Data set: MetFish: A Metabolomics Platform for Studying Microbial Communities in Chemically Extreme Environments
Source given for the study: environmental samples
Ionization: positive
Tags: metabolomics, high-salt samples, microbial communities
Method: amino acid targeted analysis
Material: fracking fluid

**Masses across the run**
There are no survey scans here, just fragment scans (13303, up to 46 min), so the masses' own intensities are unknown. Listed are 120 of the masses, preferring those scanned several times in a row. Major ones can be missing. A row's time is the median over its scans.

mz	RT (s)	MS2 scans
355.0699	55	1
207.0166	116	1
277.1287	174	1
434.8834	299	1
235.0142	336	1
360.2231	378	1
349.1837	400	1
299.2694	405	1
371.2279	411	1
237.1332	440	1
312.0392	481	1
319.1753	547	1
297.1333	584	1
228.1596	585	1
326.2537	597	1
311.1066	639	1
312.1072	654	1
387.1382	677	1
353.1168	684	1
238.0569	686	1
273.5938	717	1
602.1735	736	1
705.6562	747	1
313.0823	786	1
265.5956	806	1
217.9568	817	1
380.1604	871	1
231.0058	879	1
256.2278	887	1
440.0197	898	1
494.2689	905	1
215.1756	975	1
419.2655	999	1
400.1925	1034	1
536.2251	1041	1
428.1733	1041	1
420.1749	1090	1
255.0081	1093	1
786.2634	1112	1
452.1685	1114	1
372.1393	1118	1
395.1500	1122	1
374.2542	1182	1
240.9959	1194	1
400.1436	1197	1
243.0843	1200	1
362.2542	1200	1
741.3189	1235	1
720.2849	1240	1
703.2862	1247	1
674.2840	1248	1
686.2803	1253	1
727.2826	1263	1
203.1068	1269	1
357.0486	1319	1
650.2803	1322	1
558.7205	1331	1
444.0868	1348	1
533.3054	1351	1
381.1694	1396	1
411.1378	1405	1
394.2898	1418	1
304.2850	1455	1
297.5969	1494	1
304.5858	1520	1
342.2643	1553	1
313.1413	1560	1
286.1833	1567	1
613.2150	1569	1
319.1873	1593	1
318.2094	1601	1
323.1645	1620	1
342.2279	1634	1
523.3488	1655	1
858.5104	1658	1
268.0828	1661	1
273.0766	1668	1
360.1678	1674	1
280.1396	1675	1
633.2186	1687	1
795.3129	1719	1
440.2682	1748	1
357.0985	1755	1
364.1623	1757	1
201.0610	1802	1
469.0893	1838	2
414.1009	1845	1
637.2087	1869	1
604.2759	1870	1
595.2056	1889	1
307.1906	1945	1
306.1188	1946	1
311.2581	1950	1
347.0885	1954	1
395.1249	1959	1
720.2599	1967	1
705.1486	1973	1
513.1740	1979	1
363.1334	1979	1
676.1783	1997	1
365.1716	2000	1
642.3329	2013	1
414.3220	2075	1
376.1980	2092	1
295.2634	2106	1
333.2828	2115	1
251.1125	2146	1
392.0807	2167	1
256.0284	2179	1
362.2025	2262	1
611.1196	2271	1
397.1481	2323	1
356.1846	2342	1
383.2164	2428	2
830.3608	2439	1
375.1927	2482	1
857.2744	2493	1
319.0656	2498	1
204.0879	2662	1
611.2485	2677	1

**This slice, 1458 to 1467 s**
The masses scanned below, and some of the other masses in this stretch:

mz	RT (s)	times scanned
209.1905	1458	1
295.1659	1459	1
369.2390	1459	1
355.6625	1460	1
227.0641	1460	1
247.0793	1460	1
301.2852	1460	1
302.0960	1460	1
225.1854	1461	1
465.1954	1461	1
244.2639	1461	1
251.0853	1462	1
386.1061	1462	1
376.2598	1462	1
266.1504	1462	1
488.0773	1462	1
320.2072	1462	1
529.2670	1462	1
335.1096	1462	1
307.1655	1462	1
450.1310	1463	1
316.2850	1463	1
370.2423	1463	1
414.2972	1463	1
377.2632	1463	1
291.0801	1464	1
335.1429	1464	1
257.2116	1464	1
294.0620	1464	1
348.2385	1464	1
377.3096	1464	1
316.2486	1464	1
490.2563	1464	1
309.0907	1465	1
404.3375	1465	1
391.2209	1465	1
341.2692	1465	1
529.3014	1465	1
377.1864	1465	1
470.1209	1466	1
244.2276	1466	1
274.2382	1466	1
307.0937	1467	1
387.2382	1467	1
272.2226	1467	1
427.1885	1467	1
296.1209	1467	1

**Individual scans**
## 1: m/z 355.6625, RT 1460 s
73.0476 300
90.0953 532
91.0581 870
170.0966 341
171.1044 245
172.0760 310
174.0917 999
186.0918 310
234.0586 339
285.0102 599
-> No confident formula. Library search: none.

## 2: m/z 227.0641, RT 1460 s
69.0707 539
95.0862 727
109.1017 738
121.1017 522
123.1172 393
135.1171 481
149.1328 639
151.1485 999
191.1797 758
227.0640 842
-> No confident formula. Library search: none.

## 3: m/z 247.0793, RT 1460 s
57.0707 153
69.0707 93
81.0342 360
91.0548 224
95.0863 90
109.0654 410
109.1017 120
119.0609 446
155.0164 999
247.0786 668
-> Tentative composition C14H15O2S+.
Assigned peaks:
  247.0786 C14H15O2S+ (precursor)
  155.0164 C7H7O2S+ (loss of C7H8)
  109.0654 C7H9O+
  95.0863 C7H11+
  91.0548 C7H7+
  81.0342 C5H5O+
  69.0707 C5H9+
  57.0707 C4H9+
Possible structures for C14H14O2S [M+H]+ (probability):
  1-methyl-4-(4-methylphenyl)sulfonylbenzene, Cc1ccc(S(=O)(=O)c2ccc(C)cc2)cc1 0.38
  1-methyl-2-(2-methylphenyl)sulfonylbenzene, Cc1ccccc1S(=O)(=O)c1ccccc1C 0.04
  something else 0.58

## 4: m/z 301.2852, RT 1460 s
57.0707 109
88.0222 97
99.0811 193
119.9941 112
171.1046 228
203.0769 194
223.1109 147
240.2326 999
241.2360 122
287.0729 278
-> Ion C17H37N2O2+, likely [M+H]+ of C17H36N2O2; structure open.
Assigned peaks:
  240.2326 C15H30NO+ (loss of C2H7NO)
  99.0811 C6H11O+
  57.0707 C4H9+
Possible structures (probability):
  lauramidopropyl dimethylamine oxide, CCCCCCCCCCCC(=O)NCCC[N+](C)(C)[O-] as [M+H]+ 0.38
  3-(dodecanoylamino)propyl-hydroxy-dimethylazanium, CCCCCCCCCCCC(=O)NCCC[N+](C)(C)O as [M]+ 0.03
  something else 0.59

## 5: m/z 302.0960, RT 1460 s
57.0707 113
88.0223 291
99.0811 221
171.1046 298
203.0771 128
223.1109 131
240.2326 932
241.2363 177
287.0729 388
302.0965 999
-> By mass alone: 99.0811 C6H11O+, 57.0707 C4H9+. No confident formula. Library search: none.

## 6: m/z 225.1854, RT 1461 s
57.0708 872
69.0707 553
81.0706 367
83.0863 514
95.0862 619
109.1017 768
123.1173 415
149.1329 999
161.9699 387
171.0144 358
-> Ion formula C14H25O2+; adduct and structure open.
Assigned peaks:
  149.1329 C11H17+ (loss of C3H8O2)
  123.1173 C9H15+
  109.1017 C8H13+
  95.0862 C7H11+
  83.0863 C6H11+
  81.0706 C6H9+
  69.0707 C5H9+
  57.0708 C4H9+

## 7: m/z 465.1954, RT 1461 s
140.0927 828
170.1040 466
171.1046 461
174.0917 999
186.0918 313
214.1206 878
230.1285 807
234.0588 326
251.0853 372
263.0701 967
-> No confident formula. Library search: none.

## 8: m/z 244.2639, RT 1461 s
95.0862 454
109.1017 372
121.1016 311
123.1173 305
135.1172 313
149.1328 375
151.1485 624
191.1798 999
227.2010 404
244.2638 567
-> Tentative composition C15H34NO+. This spectrum alone may not be enough to confirm it.

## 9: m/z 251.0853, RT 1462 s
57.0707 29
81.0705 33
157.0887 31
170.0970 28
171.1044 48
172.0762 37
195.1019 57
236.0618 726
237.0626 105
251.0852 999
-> Ion formula C12H15N2O2S+; adduct and structure open. Possibly formed in the source.
Assigned peaks:
  251.0852 C12H15N2O2S+ (precursor)
  236.0618 C11H12N2O2S+•
  172.0762 C11H10NO+ (loss of CH5NOS)
  81.0705 C6H9+
  57.0707 C4H9+

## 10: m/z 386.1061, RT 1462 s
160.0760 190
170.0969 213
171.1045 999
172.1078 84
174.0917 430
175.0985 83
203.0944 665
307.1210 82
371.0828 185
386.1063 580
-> Ion C20H20NO5S+, likely [M+H]+ of C20H19NO5S; structure open.
Assigned peaks:
  386.1063 C20H20NO5S+ (precursor)
  371.0828 C19H17NO5S+•
  203.0944 C12H13NO2+•
  160.0760 C10H10NO+

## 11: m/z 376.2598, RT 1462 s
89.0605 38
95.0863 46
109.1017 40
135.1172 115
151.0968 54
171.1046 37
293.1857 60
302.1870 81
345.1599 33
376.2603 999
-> Ion C21H34N3O3+, likely [M+H]+ of C21H33N3O3; structure open.
Assigned peaks:
  376.2603 C21H34N3O3+ (precursor)
  302.1870 C17H24N3O2+ (loss of C4H10O)
  135.1172 C10H15+
  109.1017 C8H13+
  95.0863 C7H11+
Possible structures for C21H33N3O3 [M+H]+ (probability):
  CC(C)(C)C(=O)Nc1cc(NC(=O)C(C)(C)C)cc(NC(=O)C(C)(C)C)c1 0.39
  N-[3,5-bis(2-methylbutanoylamino)phenyl]-2-methylbutanamide, CCC(C)C(=O)Nc1cc(NC(=O)C(C)CC)cc(NC(=O)C(C)CC)c1 0.05
  something else 0.56

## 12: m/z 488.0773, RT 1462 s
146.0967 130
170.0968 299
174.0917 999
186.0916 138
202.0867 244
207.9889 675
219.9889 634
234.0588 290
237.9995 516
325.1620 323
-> By mass alone: 146.0967 C10H12N+. No confident formula. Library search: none.

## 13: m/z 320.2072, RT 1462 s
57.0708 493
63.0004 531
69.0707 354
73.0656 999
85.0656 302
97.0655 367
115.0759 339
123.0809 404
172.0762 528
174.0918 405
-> By mass alone: 115.0759 C6H11O2+, 97.0655 C6H9O+, 85.0656 C5H9O+, 73.0656 C4H9O+, 69.0707 C5H9+, 57.0708 C4H9+. No confident formula. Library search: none.

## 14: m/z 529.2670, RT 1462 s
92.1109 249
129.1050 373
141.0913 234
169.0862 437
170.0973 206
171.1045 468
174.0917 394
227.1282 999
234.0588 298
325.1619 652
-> No confident formula. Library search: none.

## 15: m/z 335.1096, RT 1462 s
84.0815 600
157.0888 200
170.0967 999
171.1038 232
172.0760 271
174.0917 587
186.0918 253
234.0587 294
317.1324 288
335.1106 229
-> By mass alone: 84.0815 C5H10N+. Possible markers: 84.0815 (lysine or pipecolate immonium). No confident formula. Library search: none.

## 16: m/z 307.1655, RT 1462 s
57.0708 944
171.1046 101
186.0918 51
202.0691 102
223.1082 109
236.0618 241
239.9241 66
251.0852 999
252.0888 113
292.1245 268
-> Tentative composition C16H23N2O4+. This spectrum alone may not be enough to confirm it.

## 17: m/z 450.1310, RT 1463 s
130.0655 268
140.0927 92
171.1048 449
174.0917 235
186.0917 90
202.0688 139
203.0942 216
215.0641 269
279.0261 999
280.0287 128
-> By mass alone: 130.0655 C9H8N+. Possible markers: 130.0655 (indole methylene). No confident formula. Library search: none.

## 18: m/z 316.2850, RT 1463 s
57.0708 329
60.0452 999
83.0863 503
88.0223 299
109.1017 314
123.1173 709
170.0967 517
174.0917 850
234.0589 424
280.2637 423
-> Tentative composition C18H38NO3+.
Assigned peaks:
  123.1173 C9H15+
  109.1017 C8H13+
  83.0863 C6H11+
  57.0708 C4H9+

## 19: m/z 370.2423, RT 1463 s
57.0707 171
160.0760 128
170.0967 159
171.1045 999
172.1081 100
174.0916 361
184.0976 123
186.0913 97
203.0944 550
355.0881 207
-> By mass alone: 57.0707 C4H9+. Candidate ion formulas, none certain: C20H36NO3S+, score 0.23. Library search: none.

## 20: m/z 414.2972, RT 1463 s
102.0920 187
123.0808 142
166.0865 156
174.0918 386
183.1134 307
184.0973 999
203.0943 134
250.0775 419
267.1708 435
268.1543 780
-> By mass alone: 123.0808 C8H11O+, 102.0920 C5H12NO+. No confident formula. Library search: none.

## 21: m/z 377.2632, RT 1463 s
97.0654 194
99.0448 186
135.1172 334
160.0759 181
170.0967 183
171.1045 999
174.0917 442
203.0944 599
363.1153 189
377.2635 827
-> By mass alone: 135.1172 C10H15+, 99.0448 C5H7O2+, 97.0654 C6H9O+. No confident formula. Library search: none.

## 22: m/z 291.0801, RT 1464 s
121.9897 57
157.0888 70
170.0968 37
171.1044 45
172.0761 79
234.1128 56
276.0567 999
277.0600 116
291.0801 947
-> Ion C14H15N2O3S+, likely [M+H]+ of C14H14N2O3S; structure open.
Assigned peaks:
  291.0801 C14H15N2O3S+ (precursor)
  276.0567 C13H12N2O3S+•
  172.0761 C11H10NO+
Possible structures for C14H14N2O3S [M+H]+ (probability):
  CN(C)c1cccc2c(S(=O)(=O)OCC#N)cccc12 (in silico) 0.19
  something else 0.81

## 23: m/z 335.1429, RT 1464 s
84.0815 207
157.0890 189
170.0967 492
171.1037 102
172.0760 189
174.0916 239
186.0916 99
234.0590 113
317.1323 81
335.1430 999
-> [M+H]+ of C17H22N2O3S; a weak lead is 1-[5-(dimethylamino)naphthalen-1-yl]sulfonylpiperidin-3-ol, CN(C)c1cccc2c(S(=O)(=O)N3CCCC(O)C3)cccc12 or something close to it.
Assigned peaks:
  335.1430 C17H23N2O3S+ (precursor)
  317.1323 C17H21N2O2S+ (loss of H2O)
  234.0590 C12H12NO2S+
  186.0916 C12H12NO+
  172.0760 C11H10NO+
  157.0890 C11H11N+•
  84.0815 C5H10N+
Possible structures for C17H22N2O3S [M+H]+ (probability):
  1-[5-(dimethylamino)naphthalen-1-yl]sulfonylpiperidin-3-ol, CN(C)c1cccc2c(S(=O)(=O)N3CCCC(O)C3)cccc12 0.41
  1-[5-(dimethylamino)naphthalen-1-yl]sulfonylpiperidin-4-ol, CN(C)c1cccc2c(S(=O)(=O)N3CCC(O)CC3)cccc12 0.17
  CN(C)c1cccc2c(S(=O)(=O)N3CCCC3CO)cccc12 0.04
  something else 0.38

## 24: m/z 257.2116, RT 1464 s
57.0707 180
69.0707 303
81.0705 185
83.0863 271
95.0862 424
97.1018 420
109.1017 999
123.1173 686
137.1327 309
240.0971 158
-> Ion C15H29O3+, likely [M+H]+ of C15H28O3; structure open.
Assigned peaks:
  137.1327 C10H17+
  123.1173 C9H15+
  109.1017 C8H13+
  97.1018 C7H13+
  95.0862 C7H11+
  83.0863 C6H11+
  81.0705 C6H9+
  69.0707 C5H9+
  57.0707 C4H9+

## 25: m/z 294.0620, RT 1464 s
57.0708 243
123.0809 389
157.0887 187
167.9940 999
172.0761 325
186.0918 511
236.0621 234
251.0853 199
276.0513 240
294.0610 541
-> Neutral losses: H2O to 276.0513. Candidate ion formulas, none certain: C13H12NO7+, score 0.86; C14H16NO2S2+, score 0.08. The first would be C13H11NO7 as [M+H]+. If C13H12NO7+: fragment formulas: 276.0513 C13H10NO6+, 172.0761 C11H10NO+. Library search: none.

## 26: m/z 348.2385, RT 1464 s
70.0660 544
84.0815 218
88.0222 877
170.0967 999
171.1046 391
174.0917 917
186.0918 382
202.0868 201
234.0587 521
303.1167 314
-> By mass alone: 84.0815 C5H10N+, 70.0660 C4H8N+. Possible markers: 84.0815 (lysine or pipecolate immonium), 70.0660 (proline immonium). No confident formula. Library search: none.

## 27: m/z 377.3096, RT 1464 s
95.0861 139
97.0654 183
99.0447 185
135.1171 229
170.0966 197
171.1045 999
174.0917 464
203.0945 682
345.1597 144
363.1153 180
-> By mass alone: 135.1171 C10H15+, 99.0447 C5H7O2+, 97.0654 C6H9O+, 95.0861 C7H11+. No confident formula. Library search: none.

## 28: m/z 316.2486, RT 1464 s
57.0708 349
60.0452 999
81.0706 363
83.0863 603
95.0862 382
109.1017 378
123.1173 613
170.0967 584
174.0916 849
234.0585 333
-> Tentative composition C17H34NO4+.
Assigned peaks:
  123.1173 C9H15+
  109.1017 C8H13+
  95.0862 C7H11+
  83.0863 C6H11+
  81.0706 C6H9+
  57.0708 C4H9+

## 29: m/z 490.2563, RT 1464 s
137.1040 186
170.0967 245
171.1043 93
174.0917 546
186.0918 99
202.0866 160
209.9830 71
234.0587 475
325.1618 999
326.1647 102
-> No confident formula. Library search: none.

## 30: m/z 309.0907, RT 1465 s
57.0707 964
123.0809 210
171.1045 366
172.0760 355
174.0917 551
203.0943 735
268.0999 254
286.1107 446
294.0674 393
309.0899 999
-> Candidate ion formulas, none certain: C14H17N2O4S+, score 0.69. The first would be C14H16N2O4S as [M+H]+. If C14H17N2O4S+: assigned ions: 172.0760 C11H10NO+, 123.0809 C8H11O+, 57.0707 C4H9+. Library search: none.

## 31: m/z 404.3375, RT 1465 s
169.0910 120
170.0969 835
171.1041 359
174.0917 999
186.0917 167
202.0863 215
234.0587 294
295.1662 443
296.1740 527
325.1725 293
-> No confident formula. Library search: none.

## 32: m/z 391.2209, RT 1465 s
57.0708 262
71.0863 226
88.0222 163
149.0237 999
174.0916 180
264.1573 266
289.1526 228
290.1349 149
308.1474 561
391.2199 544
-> By mass alone: 71.0863 C5H11+, 57.0708 C4H9+. No confident formula. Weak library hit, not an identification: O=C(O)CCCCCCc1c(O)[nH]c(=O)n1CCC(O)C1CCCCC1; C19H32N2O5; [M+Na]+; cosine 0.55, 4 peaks.

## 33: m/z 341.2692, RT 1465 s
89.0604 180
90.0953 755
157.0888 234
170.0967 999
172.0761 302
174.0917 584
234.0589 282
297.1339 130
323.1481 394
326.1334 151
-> By mass alone: 89.0604 C4H9O2+. Possible markers: 89.0604 (polyethylene glycol unit). No confident formula. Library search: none.

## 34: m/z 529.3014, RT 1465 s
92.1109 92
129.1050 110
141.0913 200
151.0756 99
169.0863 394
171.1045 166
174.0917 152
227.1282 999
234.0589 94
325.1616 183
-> No confident formula. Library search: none.

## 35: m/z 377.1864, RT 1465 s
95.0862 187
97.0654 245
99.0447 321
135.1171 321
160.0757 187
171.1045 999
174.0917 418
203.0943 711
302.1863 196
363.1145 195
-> By mass alone: 135.1171 C10H15+, 99.0447 C5H7O2+, 97.0654 C6H9O+, 95.0862 C7H11+. No confident formula. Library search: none.

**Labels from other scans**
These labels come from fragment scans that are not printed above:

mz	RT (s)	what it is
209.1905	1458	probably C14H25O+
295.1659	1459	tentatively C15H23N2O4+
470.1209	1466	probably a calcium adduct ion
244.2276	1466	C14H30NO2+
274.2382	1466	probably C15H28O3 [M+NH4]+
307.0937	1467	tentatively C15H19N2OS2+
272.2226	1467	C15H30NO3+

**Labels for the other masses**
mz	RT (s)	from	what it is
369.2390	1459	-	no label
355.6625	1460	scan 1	no label
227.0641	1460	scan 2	no label
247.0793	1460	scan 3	tentatively C14H15O2S+
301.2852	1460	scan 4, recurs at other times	probably C17H36N2O2 [M+H]+ (perhaps background, or a peak's tail)
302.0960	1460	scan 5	no label
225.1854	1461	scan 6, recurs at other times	C14H25O2+ (perhaps background, or a peak's tail)
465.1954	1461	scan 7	no label
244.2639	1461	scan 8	tentatively C15H34NO+
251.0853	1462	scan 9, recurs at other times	C12H15N2O2S+ (perhaps background, or a peak's tail)
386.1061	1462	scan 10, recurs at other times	probably C20H19NO5S [M+H]+ (perhaps background, or a peak's tail)
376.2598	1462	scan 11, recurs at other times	probably C21H33N3O3 [M+H]+ (perhaps background, or a peak's tail)
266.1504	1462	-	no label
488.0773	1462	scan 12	no label
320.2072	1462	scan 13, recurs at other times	no label (perhaps background, or a peak's tail)
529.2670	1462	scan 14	no label
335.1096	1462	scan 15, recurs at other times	no label (perhaps background, or a peak's tail)
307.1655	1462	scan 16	tentatively C16H23N2O4+
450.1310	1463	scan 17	no label
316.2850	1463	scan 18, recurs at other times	tentatively C18H38NO3+ (perhaps background, or a peak's tail)
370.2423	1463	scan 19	no label
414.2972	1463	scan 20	no label
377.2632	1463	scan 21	no label
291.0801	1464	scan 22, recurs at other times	probably C14H14N2O3S [M+H]+ (perhaps background, or a peak's tail)
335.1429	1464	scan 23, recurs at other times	tentatively 1-[5-(dimethylamino)naphthalen-1-yl]sulfonylpiperidin-3-ol or an isomer, C17H22N2O3S [M+H]+ (perhaps background, or a peak's tail)
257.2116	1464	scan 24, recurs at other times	probably C15H28O3 [M+H]+ (perhaps background, or a peak's tail)
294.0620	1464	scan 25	no label
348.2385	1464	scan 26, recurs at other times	no label (perhaps background, or a peak's tail)
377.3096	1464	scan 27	no label
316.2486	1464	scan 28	tentatively C17H34NO4+
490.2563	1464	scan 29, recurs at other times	no label (perhaps background, or a peak's tail)
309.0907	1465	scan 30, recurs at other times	no label (perhaps background, or a peak's tail)
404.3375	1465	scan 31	no label
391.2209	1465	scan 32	no label
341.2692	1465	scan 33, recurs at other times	no label (perhaps background, or a peak's tail)
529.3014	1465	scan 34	no label
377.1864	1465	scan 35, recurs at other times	no label (perhaps background, or a peak's tail)
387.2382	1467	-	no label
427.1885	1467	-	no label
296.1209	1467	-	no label